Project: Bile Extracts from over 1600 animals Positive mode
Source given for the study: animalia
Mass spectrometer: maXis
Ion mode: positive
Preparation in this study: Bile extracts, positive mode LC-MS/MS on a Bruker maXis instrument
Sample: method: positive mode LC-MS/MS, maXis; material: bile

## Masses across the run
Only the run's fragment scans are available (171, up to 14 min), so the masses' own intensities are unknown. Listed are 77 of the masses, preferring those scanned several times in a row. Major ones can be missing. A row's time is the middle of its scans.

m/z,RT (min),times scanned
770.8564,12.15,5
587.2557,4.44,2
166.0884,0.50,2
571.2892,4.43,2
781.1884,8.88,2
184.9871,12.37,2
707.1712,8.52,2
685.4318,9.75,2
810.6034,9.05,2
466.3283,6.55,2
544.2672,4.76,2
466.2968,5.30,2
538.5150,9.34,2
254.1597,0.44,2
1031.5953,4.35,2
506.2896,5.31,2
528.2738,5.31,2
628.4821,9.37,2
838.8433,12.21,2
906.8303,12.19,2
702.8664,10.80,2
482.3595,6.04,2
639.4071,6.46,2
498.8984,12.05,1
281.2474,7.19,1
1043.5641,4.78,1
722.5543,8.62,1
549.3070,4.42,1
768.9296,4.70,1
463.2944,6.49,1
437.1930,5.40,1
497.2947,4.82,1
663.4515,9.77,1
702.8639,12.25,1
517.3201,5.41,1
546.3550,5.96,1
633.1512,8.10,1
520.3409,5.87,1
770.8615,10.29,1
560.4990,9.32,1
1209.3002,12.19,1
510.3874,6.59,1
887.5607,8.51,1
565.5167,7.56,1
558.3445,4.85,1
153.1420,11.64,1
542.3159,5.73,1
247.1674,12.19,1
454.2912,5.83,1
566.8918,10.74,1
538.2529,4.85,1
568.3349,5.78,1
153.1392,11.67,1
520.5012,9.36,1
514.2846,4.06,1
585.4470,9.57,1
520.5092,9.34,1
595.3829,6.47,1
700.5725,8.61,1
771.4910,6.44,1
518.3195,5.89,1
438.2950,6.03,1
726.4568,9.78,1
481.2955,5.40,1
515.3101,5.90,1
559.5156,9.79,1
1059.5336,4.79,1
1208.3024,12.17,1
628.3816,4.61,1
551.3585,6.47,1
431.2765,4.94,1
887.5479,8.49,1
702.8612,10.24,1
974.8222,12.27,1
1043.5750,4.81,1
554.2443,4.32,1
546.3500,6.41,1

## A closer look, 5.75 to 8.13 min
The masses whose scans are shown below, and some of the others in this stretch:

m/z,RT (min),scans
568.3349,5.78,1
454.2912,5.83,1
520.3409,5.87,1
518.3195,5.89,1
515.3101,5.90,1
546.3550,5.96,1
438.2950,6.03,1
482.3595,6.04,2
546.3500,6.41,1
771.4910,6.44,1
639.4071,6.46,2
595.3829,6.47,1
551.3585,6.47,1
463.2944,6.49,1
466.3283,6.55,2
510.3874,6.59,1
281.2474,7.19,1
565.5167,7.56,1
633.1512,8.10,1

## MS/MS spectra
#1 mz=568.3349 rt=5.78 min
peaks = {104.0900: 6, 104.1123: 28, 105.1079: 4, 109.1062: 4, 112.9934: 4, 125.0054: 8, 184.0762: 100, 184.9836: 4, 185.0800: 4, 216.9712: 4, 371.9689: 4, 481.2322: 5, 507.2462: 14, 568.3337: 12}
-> Likely the lipid LPC 22:6 (C30H50NO7P, [M+H]+). (p = 0.73).
Peaks: m/z 184.0762 C12H10NO+ | m/z 481.2322 C25H38O7P+ loss of C5H13N | m/z 568.3337 precursor

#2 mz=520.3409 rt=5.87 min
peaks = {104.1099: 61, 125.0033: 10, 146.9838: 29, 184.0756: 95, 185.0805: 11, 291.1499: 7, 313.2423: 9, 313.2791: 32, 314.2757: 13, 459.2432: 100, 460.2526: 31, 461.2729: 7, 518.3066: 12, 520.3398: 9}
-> Ion formula C26H51NO7P+; adduct and structure open. This scan alone may not settle the call. Some main peaks are unassigned, so the spectrum may be mixed.

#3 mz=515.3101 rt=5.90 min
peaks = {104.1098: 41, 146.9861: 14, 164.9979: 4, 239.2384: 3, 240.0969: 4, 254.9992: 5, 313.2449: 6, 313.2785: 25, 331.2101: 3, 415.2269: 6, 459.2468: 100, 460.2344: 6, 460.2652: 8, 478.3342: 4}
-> Best ion formula, uncertain: C29H48KO5+. Another ion of the same compound would help confirm this. (p = 0.75).
Peaks: m/z 415.2269 C23H36KO4+ | m/z 459.2468 C25H40KO5+ loss of C4H8

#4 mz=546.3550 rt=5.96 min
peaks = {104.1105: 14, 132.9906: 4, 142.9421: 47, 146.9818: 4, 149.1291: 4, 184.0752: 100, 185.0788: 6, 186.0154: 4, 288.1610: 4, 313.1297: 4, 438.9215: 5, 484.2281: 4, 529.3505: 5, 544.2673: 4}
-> Likely formula C28H52NO7P ([M+H]+, ion C28H53NO7P+). (p = 0.80). Class: Glycerophospholipids.
Peaks: m/z 184.0752 C12H10NO+ | m/z 186.0154 C3H9NO6P+

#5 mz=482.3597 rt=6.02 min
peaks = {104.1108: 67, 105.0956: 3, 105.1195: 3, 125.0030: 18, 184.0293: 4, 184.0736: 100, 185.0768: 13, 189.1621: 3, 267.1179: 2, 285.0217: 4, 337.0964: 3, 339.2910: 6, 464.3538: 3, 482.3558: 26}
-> Likely formula C24H52NO6P ([M+H]+, ion C24H53NO6P+). (p = 0.88). Class: Glycerophospholipids. This scan alone may not settle the call.
Peaks: m/z 339.2910 C21H39O3+ | m/z 482.3558 precursor

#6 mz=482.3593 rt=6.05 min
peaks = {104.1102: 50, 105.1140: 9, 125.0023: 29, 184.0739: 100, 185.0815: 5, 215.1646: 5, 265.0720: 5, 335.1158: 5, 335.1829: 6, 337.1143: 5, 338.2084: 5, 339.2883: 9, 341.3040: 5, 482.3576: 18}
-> Tentatively CCCCCCCCOCC(COCCCCCCCC)OP(=O)([O-])OCC[N+](C)(C)C or a related isomer (C24H52NO6P, [M+H]+). (p = 0.51). Class: Glycerophospholipids.
Peaks: m/z 215.1646 C12H23O3+ | m/z 338.2084 C15H33NO5P+ | m/z 339.2883 C21H39O3+ | m/z 341.3040 C21H41O3+ | m/z 482.3576 precursor

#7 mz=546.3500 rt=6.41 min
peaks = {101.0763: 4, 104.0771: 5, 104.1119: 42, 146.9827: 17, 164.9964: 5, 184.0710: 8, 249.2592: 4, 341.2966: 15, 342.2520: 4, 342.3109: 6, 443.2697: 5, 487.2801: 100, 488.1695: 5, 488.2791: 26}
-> A weak lead: LPC 18:0, C26H54NO7P, [M+Na]+. (p = 0.52).
Peaks: m/z 487.2801 C23H45NaO7P+ loss of C3H9N

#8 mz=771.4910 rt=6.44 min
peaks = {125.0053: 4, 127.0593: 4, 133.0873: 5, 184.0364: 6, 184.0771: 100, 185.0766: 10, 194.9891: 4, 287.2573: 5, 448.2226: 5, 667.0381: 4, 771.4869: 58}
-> Likely the lipid PS 34:5 (C40H68NO10P, [M+NH4]+). (p = 0.72).
Peaks: m/z 184.0364 C4H11NO5P+ | m/z 184.0771 C12H10NO+ | m/z 185.0766 C4H13N2O6+ | m/z 287.2573 C17H35O3+ | m/z 771.4869 precursor

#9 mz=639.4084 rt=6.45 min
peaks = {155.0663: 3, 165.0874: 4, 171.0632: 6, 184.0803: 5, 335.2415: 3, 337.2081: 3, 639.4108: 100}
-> Likely formula C33H60O10 ([M+Na]+, ion C33H60NaO10+). This scan alone may not settle the call. (p = 0.77).
Peaks: m/z 155.0663 C6H12NaO3+ | m/z 165.0874 C8H14NaO2+ | m/z 171.0632 C6H12NaO4+ | m/z 335.2415 C17H35O6+ | m/z 639.4108 precursor

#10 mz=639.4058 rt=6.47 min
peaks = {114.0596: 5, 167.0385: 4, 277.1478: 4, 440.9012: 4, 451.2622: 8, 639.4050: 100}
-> Best ion formula, uncertain: C33H60NaO10+. This scan alone may not settle the call.

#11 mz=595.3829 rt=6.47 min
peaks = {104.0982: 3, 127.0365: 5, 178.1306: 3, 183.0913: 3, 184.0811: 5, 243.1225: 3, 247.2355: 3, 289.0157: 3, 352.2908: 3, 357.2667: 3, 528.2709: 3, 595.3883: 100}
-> Best ion formula, uncertain: C33H55O9+. Another ion of the same compound would help confirm this.

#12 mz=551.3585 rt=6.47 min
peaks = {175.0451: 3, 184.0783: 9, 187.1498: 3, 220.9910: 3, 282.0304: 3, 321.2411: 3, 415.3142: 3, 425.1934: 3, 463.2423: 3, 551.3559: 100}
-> Best ion formula, uncertain: C29H52NaO8+. This scan alone may not settle the call.

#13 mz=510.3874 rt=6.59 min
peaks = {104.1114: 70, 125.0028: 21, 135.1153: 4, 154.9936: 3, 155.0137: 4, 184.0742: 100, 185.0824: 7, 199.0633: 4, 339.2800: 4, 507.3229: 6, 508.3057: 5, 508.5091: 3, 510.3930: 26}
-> Likely the lipid LPC O-18:0 (C26H56NO6P, [M+H]+). (p = 0.74)

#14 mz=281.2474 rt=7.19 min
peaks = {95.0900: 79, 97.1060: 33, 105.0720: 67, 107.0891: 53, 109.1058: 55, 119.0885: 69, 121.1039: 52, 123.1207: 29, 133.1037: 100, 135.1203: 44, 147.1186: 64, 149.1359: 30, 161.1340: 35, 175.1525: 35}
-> Ion formula C18H33O2+; adduct and structure open. This scan alone may not settle the call. Some main peaks are unassigned, so the spectrum may be mixed.

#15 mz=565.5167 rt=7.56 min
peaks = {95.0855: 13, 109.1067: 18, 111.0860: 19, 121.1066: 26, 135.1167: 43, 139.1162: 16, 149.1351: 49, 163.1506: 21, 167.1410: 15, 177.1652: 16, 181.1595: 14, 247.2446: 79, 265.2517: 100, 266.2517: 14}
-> Ion formula C36H69O4+; adduct and structure open. Some main peaks are unassigned, so the spectrum may be mixed.

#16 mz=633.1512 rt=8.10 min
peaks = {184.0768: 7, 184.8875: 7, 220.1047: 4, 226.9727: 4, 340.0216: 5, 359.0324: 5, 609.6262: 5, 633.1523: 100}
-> Likely siloxane background ion. This scan alone may not settle the call. (p = 0.93)

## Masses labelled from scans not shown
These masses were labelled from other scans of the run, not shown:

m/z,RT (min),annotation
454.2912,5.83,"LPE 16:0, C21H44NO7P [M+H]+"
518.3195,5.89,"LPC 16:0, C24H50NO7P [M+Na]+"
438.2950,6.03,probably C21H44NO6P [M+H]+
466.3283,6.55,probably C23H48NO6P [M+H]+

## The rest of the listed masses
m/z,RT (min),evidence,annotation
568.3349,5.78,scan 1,"likely LPC 22:6, C30H50NO7P [M+H]+"
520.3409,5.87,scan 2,probably C26H51NO7P+ (the spectrum may be mixed)
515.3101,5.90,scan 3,tentatively C29H48KO5+
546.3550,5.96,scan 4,probably C28H52NO7P [M+H]+
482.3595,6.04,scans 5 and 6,"tentatively CCCCCCCCOCC(COCCCCCCCC)OP(=O)([O-])OCC[N+](C)(C)C or an isomer, C24H52NO6P [M+H]+"
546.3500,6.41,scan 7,"tentatively LPC 18:0, C26H54NO7P [M+Na]+"
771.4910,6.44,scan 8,"likely PS 34:5, C40H68NO10P [M+NH4]+"
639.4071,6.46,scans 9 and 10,probably C33H60O10 [M+Na]+
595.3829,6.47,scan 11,tentatively C33H55O9+
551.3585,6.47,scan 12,tentatively C29H52NaO8+
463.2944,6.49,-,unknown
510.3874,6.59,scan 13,"likely LPC O-18:0, C26H56NO6P [M+H]+"
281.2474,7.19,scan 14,probably C18H33O2+ (the spectrum may be mixed)
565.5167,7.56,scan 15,probably C36H69O4+ (the spectrum may be mixed)
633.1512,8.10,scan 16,probably a siloxane background ion